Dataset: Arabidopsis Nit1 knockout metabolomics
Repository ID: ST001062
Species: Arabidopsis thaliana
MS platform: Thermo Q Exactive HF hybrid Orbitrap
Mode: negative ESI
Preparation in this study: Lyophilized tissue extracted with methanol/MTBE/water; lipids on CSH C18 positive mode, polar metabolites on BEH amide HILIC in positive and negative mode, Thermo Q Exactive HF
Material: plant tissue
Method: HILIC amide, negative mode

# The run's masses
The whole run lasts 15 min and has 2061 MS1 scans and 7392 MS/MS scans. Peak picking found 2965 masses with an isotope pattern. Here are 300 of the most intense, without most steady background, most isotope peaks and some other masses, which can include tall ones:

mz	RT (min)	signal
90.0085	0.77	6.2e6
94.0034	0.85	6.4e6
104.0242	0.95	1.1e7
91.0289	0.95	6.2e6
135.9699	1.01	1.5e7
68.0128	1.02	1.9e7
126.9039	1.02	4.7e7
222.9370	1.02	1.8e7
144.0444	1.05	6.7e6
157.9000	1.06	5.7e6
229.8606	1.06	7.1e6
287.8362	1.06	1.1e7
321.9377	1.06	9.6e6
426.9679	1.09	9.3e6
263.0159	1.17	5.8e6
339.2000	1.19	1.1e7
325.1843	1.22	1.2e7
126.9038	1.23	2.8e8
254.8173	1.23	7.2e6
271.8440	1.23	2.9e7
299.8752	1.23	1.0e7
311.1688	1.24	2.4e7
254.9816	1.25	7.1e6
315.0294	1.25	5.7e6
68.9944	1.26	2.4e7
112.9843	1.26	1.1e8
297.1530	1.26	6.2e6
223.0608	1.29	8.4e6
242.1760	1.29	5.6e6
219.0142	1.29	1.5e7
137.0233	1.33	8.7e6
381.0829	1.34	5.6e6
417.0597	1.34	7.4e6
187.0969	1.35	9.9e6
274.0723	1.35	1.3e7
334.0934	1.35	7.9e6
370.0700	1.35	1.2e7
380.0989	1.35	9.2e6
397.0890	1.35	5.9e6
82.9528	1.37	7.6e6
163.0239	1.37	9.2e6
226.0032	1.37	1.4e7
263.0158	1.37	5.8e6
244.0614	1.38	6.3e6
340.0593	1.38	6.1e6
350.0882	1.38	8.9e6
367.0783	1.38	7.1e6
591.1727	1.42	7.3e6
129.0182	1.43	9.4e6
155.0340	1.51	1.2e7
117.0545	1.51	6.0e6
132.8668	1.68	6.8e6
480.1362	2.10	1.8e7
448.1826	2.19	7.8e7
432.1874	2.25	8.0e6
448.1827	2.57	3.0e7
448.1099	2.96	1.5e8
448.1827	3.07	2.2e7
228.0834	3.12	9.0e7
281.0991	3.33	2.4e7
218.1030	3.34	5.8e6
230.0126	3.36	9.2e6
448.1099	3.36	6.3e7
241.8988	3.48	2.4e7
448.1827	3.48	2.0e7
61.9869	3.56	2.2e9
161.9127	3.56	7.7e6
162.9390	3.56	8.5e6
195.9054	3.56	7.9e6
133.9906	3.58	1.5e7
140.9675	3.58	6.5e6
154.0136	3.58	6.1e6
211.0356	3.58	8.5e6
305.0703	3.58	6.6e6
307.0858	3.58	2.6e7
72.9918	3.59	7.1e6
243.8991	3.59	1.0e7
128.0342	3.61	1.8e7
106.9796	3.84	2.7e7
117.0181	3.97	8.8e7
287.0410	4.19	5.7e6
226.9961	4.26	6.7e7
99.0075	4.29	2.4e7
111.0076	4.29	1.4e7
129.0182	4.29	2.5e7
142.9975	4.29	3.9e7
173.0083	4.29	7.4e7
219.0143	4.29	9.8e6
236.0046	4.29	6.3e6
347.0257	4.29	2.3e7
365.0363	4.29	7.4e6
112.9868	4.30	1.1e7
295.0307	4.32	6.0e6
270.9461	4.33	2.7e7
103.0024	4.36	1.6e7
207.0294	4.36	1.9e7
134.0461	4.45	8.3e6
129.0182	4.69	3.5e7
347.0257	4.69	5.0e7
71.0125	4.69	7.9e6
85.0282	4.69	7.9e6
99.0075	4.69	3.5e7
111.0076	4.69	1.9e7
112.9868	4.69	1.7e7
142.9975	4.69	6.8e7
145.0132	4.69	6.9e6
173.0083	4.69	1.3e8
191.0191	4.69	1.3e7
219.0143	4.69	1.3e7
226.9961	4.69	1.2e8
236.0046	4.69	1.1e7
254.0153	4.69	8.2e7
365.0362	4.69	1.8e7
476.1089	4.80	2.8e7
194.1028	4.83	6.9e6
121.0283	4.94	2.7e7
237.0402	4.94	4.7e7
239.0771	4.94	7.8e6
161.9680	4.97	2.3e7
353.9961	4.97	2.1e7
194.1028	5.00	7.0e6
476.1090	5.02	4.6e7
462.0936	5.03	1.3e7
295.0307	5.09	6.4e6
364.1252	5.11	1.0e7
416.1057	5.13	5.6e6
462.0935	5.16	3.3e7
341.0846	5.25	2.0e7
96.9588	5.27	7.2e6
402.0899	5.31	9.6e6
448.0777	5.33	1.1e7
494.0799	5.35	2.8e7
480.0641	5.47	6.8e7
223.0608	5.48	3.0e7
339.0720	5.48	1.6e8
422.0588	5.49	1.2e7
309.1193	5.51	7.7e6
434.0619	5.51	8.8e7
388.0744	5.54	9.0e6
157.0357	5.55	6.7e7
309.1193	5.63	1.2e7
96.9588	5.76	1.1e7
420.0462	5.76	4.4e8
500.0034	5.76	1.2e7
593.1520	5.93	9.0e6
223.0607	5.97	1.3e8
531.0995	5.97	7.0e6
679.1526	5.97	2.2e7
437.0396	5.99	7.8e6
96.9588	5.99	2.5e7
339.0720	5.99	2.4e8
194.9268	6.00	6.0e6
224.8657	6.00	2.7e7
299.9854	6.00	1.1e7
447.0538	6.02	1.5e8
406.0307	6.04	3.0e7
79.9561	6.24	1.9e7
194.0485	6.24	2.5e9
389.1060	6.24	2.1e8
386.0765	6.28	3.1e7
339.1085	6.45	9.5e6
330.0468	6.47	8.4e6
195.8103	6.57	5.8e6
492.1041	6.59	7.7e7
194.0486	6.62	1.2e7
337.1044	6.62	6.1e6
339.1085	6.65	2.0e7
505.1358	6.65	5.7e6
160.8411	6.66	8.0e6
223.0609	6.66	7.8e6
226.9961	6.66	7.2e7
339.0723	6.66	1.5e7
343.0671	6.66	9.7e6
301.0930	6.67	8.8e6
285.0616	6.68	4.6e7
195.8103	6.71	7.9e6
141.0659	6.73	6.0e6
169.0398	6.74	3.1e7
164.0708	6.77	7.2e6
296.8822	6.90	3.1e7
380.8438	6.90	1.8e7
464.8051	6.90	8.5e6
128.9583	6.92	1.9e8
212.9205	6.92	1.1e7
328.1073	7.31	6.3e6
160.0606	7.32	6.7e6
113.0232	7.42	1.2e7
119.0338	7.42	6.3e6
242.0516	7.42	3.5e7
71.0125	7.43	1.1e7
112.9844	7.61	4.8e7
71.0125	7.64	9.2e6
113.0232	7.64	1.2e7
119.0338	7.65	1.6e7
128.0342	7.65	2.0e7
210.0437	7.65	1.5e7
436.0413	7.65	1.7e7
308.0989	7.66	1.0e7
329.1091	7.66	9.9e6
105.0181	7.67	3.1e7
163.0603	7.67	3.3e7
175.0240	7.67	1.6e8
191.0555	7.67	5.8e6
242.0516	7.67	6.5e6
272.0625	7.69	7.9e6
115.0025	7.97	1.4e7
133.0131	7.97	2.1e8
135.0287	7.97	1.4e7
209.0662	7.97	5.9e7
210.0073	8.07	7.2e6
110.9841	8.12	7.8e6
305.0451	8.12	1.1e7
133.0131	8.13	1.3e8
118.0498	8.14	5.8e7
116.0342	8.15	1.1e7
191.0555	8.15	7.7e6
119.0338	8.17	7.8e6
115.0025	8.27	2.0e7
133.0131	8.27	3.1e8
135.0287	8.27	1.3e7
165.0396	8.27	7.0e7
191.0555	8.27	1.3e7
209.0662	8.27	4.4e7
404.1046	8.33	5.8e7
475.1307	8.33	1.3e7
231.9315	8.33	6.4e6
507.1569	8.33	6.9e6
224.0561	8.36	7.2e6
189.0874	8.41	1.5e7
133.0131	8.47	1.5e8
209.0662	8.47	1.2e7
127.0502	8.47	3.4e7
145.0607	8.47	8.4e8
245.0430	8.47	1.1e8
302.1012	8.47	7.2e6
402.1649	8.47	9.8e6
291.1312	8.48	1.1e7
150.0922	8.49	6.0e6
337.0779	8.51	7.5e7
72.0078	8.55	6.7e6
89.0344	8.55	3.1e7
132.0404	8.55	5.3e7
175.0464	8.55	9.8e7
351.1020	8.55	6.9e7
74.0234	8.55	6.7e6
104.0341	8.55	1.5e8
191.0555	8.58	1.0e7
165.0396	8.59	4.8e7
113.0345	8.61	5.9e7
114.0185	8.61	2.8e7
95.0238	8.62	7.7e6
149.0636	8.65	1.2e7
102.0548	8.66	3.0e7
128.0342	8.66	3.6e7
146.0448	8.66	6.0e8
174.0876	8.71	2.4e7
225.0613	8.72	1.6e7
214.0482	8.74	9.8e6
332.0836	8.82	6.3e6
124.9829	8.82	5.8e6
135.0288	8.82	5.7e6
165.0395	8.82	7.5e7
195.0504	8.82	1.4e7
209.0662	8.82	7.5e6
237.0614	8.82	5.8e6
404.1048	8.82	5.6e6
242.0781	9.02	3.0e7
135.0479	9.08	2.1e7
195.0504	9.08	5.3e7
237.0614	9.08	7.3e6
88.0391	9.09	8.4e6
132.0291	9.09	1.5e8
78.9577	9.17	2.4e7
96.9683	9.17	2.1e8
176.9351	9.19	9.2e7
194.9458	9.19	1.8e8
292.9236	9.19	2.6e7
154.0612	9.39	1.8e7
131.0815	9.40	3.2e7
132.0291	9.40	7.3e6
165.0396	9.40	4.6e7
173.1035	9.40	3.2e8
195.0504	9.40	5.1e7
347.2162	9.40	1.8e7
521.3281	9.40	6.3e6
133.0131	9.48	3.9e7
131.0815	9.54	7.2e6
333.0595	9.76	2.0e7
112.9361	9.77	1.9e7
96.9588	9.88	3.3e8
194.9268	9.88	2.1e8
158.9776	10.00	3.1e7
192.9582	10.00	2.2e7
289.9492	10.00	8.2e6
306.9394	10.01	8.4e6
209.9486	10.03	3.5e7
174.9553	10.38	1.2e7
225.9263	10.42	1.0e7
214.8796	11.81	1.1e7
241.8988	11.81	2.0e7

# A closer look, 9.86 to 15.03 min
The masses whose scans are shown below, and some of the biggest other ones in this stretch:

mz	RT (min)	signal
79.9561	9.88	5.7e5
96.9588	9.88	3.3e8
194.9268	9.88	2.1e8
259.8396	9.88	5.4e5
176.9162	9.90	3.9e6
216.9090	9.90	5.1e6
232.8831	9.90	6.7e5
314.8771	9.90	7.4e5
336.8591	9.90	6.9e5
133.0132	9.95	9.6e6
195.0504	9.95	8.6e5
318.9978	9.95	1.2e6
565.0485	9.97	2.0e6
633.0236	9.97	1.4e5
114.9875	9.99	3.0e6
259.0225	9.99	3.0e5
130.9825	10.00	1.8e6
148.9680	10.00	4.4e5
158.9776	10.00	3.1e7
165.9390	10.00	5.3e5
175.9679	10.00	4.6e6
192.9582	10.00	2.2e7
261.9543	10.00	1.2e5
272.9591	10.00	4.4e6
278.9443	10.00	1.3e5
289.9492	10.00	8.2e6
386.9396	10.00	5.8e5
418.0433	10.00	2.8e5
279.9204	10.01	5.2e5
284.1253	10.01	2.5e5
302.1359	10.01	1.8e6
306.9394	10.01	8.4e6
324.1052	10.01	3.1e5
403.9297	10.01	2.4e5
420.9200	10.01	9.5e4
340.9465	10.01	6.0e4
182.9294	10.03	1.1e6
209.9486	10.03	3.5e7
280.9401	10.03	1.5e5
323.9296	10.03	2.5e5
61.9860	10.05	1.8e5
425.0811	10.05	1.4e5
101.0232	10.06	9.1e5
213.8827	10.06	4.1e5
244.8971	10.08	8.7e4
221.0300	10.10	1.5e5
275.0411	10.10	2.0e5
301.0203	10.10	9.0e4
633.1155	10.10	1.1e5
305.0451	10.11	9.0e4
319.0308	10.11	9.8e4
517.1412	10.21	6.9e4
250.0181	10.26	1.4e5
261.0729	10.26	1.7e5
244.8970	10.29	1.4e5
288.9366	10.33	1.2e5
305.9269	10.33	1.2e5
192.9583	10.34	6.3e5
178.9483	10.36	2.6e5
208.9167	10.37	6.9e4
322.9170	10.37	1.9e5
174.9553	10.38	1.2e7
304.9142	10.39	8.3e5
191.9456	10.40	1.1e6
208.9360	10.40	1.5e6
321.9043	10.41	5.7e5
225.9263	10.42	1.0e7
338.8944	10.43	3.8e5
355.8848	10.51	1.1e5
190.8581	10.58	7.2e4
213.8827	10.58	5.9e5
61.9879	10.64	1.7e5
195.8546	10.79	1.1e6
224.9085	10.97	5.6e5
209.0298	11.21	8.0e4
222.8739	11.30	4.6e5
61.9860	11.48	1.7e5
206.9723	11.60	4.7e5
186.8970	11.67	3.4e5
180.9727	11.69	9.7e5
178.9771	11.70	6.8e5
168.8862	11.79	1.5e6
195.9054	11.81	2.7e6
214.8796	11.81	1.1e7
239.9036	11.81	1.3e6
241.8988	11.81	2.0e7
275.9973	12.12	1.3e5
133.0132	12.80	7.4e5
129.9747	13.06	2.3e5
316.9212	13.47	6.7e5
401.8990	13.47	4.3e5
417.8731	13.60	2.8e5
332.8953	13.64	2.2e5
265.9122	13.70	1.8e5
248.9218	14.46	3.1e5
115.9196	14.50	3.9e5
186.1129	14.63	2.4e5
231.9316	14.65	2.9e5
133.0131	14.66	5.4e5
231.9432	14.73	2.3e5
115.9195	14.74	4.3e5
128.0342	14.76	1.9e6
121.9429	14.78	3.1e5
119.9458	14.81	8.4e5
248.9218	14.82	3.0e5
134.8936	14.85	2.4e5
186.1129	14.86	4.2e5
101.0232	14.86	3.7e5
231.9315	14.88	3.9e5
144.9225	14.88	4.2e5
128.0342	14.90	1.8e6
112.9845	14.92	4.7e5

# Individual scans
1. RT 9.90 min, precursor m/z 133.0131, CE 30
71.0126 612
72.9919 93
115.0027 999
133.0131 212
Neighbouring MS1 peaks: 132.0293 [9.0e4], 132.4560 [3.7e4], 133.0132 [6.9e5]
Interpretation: Ion formula C4H5O5-; adduct and structure open.
Annotated peaks:
- 133.0131 = C4H5O5- precursor
- 115.0027 = C4H3O4-
- 72.9919 = C2HO3-
- 71.0126 = C3H3O2-

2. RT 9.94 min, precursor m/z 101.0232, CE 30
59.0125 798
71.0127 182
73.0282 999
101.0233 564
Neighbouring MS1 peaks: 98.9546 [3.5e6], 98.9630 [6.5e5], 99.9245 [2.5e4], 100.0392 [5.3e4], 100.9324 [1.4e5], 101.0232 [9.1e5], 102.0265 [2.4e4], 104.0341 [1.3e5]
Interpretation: Ion formula C4H5O3-; adduct and structure open.
Annotated peaks:
- 101.0233 = C4H5O3- precursor
- 73.0282 = C3H5O2-
- 71.0127 = C3H3O2-
- 59.0125 = C2H3O2-

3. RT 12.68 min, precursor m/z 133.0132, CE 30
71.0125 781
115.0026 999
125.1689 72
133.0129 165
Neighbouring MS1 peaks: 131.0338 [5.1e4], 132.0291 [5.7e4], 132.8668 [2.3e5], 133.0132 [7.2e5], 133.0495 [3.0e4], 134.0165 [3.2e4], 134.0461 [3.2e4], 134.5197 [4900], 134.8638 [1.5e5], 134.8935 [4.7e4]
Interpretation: Ion formula C4H5O5-; adduct and structure open. A better scan would help confirm this.
Annotated peaks:
- 133.0129 = C4H5O5- precursor
- 115.0026 = C4H3O4-
- 71.0125 = C3H3O2-

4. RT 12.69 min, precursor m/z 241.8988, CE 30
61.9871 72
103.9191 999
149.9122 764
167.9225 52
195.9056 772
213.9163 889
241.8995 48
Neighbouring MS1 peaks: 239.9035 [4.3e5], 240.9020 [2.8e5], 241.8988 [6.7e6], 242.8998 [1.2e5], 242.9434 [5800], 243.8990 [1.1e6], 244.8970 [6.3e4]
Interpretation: Reads as inorganic or metal-containing ion.

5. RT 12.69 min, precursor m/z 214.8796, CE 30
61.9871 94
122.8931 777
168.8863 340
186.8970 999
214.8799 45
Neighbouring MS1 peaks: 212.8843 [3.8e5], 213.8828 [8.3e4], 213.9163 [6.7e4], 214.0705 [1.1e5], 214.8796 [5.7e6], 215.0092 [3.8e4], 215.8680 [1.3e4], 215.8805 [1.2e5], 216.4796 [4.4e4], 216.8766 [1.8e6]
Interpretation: Reads as inorganic or metal-containing ion.

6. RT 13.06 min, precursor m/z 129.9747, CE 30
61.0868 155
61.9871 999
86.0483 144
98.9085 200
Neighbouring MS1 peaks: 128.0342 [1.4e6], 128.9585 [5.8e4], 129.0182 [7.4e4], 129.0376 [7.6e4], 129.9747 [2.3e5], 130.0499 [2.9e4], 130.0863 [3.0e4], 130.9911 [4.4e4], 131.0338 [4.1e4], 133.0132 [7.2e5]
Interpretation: Reads as inorganic or metal-containing ion.

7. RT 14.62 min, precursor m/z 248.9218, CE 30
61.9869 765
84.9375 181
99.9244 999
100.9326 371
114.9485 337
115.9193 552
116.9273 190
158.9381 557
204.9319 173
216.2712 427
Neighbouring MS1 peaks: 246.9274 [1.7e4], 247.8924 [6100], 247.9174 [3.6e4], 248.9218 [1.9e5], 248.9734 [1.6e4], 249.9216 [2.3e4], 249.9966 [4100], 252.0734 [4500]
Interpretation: Reads as inorganic or metal-containing ion.

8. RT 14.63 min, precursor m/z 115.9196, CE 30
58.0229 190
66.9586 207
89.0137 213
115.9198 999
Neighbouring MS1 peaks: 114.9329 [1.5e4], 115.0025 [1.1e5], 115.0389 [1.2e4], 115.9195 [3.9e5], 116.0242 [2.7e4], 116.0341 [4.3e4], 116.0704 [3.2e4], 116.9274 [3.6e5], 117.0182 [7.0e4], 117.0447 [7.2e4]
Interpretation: Reads as inorganic or metal-containing ion. A better scan would help confirm this.

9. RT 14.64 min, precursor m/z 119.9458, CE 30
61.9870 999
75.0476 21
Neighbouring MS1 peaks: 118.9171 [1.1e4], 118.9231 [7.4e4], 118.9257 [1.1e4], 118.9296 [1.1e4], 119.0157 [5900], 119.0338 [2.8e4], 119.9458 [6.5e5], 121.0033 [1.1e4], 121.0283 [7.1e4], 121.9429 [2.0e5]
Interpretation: Reads as inorganic or metal-containing ion.

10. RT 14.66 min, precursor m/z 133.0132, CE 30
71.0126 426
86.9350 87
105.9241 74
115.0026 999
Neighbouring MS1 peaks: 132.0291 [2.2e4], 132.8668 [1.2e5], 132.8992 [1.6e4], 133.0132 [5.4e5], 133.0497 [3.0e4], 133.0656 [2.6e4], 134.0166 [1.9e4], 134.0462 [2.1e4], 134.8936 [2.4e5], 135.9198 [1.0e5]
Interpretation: Ion formula C4H5O5-; adduct and structure open. A better scan would help confirm this.
Annotated peaks:
- 115.0026 = C4H3O4-
- 71.0126 = C3H3O2-

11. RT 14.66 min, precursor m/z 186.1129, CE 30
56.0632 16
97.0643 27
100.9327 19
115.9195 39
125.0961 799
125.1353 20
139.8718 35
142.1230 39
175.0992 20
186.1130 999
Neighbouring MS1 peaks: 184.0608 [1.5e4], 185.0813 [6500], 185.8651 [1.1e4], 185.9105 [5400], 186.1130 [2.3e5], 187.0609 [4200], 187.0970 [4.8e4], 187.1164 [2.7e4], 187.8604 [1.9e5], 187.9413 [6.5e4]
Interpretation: Tentatively 9-amino-9-oxononanoic acid, NC(=O)CCCCCCCC(=O)O (C9H17NO3, [M-H]-). Class: Fatty Acyls.
Annotated peaks:
- 186.1130 = C9H16NO3- precursor
- 142.1230 = C8H16NO-
- 125.0961 = C8H13O-
Candidates for C9H17NO3 [M-H]-, with the chance of each:
- 0.50 9-amino-9-oxononanoic acid, NC(=O)CCCCCCCC(=O)O
- 0.04 8-amino-2-methyl-8-oxooctanoic acid, CC(CCCCCC(N)=O)C(=O)O
- 0.46 none of these

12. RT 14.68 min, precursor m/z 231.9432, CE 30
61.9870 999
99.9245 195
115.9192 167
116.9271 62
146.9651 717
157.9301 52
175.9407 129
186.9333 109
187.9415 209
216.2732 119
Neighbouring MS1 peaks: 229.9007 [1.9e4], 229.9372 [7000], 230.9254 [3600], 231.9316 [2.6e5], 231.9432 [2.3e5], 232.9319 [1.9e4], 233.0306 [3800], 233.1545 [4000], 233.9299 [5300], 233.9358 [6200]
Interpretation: Reads as inorganic or metal-containing ion. The spectrum may be mixed.

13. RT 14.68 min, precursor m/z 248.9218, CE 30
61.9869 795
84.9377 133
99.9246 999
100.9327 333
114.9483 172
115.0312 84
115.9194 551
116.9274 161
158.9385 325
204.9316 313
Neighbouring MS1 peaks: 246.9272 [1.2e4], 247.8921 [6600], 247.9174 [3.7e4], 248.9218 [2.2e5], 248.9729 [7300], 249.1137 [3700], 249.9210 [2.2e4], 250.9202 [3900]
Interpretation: Reads as inorganic or metal-containing ion.

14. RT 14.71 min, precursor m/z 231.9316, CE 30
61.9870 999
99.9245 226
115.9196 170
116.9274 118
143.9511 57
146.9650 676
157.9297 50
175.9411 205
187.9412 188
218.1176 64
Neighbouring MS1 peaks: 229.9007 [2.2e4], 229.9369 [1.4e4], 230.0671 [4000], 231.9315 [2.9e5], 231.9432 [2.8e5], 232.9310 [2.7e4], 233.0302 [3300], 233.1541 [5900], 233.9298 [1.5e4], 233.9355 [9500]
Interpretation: Reads as inorganic or metal-containing ion.

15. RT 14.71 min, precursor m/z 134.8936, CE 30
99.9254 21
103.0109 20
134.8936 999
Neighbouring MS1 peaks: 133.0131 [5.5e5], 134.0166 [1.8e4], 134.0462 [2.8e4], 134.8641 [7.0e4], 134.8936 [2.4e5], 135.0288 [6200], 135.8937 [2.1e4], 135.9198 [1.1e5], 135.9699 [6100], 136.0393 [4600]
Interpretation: Reads as inorganic or metal-containing ion. A better scan would help confirm this.

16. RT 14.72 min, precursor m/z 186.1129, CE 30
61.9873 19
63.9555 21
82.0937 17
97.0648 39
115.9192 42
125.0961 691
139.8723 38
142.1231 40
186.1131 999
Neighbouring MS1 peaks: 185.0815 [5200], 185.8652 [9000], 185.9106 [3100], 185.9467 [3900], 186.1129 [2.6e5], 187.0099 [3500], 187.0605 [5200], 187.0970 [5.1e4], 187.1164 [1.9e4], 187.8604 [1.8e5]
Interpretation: Tentatively 9-amino-9-oxononanoic acid, NC(=O)CCCCCCCC(=O)O (C9H17NO3, [M-H]-). Class: Fatty Acyls.
Annotated peaks:
- 186.1131 = C9H16NO3- precursor
- 142.1231 = C8H16NO-
- 125.0961 = C8H13O-
- 97.0648 = C6H9O-
Candidates for C9H17NO3 [M-H]-, with the chance of each:
- 0.50 9-amino-9-oxononanoic acid, NC(=O)CCCCCCCC(=O)O
- 0.04 8-amino-2-methyl-8-oxooctanoic acid, CC(CCCCCC(N)=O)C(=O)O
- 0.46 none of these

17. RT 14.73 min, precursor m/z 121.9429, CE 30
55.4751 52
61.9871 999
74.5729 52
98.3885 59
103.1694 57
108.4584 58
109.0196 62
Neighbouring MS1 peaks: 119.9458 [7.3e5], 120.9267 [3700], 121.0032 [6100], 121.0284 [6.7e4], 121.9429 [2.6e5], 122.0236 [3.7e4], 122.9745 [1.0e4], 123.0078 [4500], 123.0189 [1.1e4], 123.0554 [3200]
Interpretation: Reads as inorganic or metal-containing ion. A better scan would help confirm this.

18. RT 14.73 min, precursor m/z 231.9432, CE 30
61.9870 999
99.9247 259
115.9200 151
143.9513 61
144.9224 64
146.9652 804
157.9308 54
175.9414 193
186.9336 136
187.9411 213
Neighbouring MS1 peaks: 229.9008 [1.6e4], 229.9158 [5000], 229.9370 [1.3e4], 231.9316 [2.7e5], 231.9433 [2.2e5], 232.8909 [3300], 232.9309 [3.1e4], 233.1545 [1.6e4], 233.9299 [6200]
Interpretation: Reads as inorganic or metal-containing ion. The spectrum may be mixed.

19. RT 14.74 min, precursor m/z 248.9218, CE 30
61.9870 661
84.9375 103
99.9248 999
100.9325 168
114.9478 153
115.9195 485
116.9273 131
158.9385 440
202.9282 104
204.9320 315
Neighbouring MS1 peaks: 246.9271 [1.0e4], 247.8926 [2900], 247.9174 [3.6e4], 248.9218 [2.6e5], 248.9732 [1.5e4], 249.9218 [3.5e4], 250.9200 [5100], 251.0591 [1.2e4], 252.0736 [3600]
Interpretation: Reads as inorganic or metal-containing ion.

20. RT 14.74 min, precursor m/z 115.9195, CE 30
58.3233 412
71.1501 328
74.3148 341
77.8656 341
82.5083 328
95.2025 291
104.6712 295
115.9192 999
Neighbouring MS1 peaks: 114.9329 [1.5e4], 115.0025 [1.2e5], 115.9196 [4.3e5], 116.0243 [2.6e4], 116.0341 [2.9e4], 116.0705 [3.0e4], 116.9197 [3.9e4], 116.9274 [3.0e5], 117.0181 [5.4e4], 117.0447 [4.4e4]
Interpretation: Reads as inorganic or metal-containing ion. A better scan would help confirm this.

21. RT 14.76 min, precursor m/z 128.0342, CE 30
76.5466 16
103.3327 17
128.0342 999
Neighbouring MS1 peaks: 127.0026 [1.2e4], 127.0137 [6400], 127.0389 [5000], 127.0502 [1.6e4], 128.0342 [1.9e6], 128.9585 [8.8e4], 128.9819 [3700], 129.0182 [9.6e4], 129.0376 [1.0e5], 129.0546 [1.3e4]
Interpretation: Ion formula probably C5H6NO3-. A better scan would help confirm this.

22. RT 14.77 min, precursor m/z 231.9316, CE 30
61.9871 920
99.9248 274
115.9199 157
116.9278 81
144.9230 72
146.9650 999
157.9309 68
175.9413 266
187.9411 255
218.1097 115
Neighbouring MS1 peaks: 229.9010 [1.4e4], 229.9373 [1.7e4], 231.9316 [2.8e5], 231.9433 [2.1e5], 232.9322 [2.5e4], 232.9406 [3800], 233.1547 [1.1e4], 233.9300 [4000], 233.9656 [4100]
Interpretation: Reads as inorganic or metal-containing ion.

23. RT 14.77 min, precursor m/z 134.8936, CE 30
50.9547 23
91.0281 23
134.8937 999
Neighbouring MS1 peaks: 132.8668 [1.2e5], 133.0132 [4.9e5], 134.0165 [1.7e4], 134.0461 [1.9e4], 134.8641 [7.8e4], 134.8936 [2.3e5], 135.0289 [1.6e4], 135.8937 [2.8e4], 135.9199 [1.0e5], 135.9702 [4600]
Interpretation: Reads as inorganic or metal-containing ion. A better scan would help confirm this.

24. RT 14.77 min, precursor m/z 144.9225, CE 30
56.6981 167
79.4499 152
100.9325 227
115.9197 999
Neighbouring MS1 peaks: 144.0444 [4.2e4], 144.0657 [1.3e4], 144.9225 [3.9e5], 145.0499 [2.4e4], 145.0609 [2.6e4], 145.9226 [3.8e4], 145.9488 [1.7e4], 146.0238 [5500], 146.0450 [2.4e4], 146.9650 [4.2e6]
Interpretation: Reads as inorganic or metal-containing ion.

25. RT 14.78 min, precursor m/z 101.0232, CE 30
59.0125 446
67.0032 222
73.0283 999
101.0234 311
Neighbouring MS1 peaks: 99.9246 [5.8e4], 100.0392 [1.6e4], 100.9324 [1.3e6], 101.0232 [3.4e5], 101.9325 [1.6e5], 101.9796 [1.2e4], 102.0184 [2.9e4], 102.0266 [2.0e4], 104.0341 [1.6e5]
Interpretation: Ion formula probably C4H5O3-. The spectrum may be mixed.
Annotated peaks:
- 101.0234 = C4H5O3- precursor
- 73.0283 = C3H5O2-
- 59.0125 = C2H3O2-

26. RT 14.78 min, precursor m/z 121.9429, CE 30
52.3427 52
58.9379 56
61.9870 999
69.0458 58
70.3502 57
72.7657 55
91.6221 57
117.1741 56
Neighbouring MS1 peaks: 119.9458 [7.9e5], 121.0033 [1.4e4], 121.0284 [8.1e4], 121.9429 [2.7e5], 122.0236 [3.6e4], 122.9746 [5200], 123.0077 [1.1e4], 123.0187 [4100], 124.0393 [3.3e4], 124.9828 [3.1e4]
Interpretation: Reads as inorganic or metal-containing ion. A better scan would help confirm this.

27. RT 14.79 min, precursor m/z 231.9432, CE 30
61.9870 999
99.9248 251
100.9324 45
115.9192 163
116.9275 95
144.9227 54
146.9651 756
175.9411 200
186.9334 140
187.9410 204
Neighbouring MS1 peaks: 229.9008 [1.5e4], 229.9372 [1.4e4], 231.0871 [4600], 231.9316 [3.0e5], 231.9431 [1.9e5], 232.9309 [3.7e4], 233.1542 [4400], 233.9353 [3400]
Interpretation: Reads as inorganic or metal-containing ion. The spectrum may be mixed.

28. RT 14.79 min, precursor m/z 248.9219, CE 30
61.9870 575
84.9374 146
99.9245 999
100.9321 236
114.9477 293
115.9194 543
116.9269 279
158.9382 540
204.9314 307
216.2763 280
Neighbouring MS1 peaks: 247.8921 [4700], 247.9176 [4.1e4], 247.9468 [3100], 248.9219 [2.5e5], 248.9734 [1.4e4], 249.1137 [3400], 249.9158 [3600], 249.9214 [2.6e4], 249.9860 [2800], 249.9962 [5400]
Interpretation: Reads as inorganic or metal-containing ion.

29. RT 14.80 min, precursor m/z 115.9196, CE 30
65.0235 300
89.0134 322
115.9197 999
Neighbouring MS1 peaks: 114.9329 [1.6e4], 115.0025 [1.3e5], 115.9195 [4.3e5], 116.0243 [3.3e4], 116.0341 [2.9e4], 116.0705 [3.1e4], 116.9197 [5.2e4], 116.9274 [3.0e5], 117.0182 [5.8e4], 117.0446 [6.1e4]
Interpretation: Reads as inorganic or metal-containing ion. A better scan would help confirm this.

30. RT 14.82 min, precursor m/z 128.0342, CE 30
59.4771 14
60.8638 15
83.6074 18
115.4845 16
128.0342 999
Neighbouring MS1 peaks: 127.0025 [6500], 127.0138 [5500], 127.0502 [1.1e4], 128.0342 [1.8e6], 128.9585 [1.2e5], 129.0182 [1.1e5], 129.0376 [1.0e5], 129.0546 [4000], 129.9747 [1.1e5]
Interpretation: Ion formula C5H6NO3-; adduct and structure open. A better scan would help confirm this.

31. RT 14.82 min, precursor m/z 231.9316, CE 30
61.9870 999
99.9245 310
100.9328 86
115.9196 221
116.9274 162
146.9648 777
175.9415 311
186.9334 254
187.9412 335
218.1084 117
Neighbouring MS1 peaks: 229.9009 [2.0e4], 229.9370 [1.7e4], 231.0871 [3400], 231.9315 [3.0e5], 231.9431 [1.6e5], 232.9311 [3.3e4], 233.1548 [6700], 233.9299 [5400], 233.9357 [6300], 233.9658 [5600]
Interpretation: Reads as inorganic or metal-containing ion.

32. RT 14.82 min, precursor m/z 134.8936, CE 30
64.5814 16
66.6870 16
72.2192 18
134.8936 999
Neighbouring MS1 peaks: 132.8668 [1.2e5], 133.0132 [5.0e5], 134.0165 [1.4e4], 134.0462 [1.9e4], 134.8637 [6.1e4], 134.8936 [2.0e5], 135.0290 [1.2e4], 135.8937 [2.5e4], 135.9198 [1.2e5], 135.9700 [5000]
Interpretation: Reads as inorganic or metal-containing ion. A better scan would help confirm this.

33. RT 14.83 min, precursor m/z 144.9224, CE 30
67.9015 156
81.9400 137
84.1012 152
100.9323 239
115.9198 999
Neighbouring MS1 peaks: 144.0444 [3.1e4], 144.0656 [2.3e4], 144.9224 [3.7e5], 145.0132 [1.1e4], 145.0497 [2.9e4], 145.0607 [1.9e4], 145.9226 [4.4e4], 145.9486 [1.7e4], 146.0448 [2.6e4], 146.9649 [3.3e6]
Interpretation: Reads as inorganic or metal-containing ion.

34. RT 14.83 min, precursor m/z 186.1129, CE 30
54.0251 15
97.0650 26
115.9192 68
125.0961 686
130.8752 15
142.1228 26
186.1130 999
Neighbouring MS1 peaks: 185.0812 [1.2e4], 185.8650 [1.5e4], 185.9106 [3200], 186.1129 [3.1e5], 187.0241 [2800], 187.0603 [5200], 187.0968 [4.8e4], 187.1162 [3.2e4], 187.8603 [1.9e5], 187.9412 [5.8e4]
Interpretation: Tentatively 9-amino-9-oxononanoic acid, NC(=O)CCCCCCCC(=O)O (C9H17NO3, [M-H]-). Class: Fatty Acyls.
Annotated peaks:
- 186.1130 = C9H16NO3- precursor
- 125.0961 = C8H13O-
Candidates for C9H17NO3 [M-H]-, with the chance of each:
- 0.50 9-amino-9-oxononanoic acid, NC(=O)CCCCCCCC(=O)O
- 0.04 8-amino-2-methyl-8-oxooctanoic acid, CC(CCCCCC(N)=O)C(=O)O
- 0.46 none of these

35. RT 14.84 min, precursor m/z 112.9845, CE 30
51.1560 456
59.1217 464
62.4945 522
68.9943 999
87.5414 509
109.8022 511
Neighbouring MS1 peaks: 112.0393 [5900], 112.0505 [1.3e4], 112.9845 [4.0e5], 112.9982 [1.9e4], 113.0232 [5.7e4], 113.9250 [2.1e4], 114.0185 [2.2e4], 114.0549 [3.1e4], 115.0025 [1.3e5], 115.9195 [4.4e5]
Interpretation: Ion formula C2F3O2-; adduct and structure open. A better scan would help confirm this. Some main peaks are unassigned, so the spectrum may be mixed.

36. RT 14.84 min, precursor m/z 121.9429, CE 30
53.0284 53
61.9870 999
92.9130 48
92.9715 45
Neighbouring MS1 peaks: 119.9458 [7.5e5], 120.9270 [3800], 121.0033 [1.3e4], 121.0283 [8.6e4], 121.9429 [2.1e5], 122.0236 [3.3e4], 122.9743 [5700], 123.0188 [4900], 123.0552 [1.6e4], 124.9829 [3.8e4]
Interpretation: Reads as inorganic or metal-containing ion.

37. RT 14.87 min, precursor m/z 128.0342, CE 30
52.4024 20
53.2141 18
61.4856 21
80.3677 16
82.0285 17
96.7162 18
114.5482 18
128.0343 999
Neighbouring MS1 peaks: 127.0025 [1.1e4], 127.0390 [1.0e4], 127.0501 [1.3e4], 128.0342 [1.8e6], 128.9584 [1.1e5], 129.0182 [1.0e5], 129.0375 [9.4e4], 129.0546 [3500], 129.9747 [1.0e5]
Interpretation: Ion formula C5H6NO3-; adduct and structure open. A better scan would help confirm this.

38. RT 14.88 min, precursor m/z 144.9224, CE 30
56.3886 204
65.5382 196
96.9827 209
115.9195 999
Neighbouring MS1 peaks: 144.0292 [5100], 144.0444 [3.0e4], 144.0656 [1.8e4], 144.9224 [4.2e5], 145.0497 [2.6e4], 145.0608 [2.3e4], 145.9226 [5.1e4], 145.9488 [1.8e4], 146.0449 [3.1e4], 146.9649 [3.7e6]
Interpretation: Reads as inorganic or metal-containing ion. A better scan would help confirm this.

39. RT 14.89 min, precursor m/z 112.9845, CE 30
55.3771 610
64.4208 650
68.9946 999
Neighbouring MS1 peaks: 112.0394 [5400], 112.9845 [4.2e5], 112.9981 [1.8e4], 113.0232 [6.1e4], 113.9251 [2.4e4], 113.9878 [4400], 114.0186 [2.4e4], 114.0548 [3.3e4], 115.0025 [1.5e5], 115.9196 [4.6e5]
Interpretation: Ion formula C2F3O2-; adduct and structure open. A better scan would help confirm this. Some main peaks are unassigned, so the spectrum may be mixed.

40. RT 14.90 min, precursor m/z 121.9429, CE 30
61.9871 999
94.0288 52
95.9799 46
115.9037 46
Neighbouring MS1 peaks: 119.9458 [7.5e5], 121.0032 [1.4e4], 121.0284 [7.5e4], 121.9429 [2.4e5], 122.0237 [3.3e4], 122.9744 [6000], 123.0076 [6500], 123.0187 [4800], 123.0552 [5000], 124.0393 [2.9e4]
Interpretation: Reads as inorganic or metal-containing ion.

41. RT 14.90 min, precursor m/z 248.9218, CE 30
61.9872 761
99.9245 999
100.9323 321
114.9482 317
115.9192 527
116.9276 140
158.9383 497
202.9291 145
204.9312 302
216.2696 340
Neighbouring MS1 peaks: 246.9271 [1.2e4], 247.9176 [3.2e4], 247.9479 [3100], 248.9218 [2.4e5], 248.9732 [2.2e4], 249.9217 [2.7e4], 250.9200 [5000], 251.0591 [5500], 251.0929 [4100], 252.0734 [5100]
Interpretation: Reads as inorganic or metal-containing ion.

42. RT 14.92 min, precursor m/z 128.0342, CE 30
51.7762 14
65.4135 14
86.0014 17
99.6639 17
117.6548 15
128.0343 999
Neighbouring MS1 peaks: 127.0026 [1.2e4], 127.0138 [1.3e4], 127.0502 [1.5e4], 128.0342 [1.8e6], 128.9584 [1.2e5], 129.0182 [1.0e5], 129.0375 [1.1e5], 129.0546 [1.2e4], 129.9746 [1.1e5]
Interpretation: Ion formula probably C5H6NO3-. A better scan would help confirm this.

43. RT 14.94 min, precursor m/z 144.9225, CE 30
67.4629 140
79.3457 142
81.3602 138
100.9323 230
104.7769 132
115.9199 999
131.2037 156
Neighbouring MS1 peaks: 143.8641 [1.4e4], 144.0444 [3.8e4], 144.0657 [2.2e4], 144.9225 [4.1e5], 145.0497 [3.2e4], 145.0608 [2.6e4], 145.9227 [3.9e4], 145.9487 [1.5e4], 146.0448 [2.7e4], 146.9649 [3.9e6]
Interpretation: Reads as inorganic or metal-containing ion.

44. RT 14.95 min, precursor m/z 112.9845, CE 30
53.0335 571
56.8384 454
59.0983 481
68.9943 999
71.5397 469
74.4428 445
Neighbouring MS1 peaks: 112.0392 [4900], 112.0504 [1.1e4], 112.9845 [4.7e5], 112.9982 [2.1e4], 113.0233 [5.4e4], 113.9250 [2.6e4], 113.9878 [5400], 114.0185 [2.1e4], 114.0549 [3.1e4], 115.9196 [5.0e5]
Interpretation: Ion formula C2F3O2-; adduct and structure open. A better scan would help confirm this. Some main peaks are unassigned, so the spectrum may be mixed.

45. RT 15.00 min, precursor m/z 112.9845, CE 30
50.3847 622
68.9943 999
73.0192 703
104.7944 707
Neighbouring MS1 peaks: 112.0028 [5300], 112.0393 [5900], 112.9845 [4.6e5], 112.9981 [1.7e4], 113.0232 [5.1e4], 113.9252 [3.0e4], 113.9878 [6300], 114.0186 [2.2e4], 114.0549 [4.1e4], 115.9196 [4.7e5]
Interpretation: Ion formula C2F3O2-; adduct and structure open. A better scan would help confirm this. Some main peaks are unassigned, so the spectrum may be mixed.

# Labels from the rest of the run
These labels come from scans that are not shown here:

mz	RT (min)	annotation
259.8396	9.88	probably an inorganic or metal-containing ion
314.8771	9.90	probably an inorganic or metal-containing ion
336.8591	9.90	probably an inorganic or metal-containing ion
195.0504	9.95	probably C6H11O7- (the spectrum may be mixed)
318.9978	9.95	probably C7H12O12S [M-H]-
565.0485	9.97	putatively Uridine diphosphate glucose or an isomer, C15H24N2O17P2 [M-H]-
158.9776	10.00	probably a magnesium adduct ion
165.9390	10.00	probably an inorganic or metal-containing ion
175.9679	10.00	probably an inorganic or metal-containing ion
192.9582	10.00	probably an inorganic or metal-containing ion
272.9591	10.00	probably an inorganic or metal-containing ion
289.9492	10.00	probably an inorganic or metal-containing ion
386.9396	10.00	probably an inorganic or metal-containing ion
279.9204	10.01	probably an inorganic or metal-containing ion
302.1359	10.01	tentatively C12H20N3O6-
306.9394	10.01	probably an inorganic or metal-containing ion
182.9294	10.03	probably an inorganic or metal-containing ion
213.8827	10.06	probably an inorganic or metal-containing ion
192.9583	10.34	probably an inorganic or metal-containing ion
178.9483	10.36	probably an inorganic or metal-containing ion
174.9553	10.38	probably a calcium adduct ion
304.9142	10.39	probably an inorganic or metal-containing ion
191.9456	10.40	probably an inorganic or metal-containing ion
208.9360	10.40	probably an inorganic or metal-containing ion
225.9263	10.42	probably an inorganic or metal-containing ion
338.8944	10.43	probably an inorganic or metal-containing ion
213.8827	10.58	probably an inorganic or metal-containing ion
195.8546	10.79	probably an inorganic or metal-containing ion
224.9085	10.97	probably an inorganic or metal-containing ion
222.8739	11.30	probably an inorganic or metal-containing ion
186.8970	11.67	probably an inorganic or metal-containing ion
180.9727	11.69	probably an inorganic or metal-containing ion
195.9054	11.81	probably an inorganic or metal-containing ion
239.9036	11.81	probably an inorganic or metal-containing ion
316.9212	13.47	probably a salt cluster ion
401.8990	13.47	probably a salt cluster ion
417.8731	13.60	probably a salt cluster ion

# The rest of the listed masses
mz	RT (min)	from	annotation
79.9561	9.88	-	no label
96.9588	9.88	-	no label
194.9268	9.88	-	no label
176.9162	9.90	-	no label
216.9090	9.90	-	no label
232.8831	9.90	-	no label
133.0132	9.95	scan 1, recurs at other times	C4H5O5- (perhaps background, or a peak's tail)
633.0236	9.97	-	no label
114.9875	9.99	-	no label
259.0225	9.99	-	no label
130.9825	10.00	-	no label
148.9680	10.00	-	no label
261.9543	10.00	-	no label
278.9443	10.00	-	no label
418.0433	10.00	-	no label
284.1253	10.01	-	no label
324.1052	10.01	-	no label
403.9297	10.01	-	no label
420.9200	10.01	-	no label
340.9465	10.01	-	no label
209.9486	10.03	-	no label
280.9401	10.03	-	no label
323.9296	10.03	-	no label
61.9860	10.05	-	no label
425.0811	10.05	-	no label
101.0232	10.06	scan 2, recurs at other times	C4H5O3- (perhaps background, or a peak's tail)
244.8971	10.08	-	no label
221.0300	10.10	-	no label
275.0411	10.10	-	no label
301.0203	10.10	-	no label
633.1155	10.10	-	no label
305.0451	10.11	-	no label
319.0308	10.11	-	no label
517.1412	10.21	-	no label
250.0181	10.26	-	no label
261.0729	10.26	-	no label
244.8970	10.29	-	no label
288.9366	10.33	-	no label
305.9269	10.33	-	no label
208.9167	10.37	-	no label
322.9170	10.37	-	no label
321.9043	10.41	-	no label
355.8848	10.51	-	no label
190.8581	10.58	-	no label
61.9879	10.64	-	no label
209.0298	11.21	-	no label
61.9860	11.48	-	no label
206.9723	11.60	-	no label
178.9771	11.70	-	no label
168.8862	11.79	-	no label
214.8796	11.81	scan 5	probably an inorganic or metal-containing ion
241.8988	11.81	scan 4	probably an inorganic or metal-containing ion
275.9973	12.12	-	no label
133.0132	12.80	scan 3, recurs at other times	probably C4H5O5- (perhaps background, or a peak's tail)
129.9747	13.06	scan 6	probably an inorganic or metal-containing ion
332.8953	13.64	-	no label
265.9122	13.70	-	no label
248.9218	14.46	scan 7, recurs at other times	probably an inorganic or metal-containing ion (perhaps background, or a peak's tail)
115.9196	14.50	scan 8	probably an inorganic or metal-containing ion
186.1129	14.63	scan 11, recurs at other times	tentatively 9-amino-9-oxononanoic acid, C9H17NO3 [M-H]- (perhaps background, or a peak's tail)
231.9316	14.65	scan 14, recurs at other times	probably an inorganic or metal-containing ion (perhaps background, or a peak's tail)
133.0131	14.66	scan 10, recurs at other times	probably C4H5O5- (perhaps background, or a peak's tail)
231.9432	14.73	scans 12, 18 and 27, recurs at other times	probably an inorganic or metal-containing ion (perhaps background, or a peak's tail)
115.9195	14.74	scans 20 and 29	probably an inorganic or metal-containing ion
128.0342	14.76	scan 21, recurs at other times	tentatively C5H6NO3- (perhaps background, or a peak's tail)
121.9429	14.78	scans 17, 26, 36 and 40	probably an inorganic or metal-containing ion
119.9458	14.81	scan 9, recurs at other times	probably an inorganic or metal-containing ion (perhaps background, or a peak's tail)
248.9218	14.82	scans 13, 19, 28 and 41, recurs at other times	probably an inorganic or metal-containing ion (perhaps background, or a peak's tail)
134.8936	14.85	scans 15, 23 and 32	probably an inorganic or metal-containing ion
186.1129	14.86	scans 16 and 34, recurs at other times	tentatively 9-amino-9-oxononanoic acid, C9H17NO3 [M-H]- (perhaps background, or a peak's tail)
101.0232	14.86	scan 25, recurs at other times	tentatively C4H5O3- (the spectrum may be mixed) (perhaps background, or a peak's tail)
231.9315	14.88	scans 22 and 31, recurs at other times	probably an inorganic or metal-containing ion (perhaps background, or a peak's tail)
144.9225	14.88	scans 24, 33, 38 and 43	probably an inorganic or metal-containing ion
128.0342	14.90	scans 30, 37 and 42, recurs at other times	probably C5H6NO3- (perhaps background, or a peak's tail)
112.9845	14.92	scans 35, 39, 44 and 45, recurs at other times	probably C2F3O2- (the spectrum may be mixed) (perhaps background, or a peak's tail)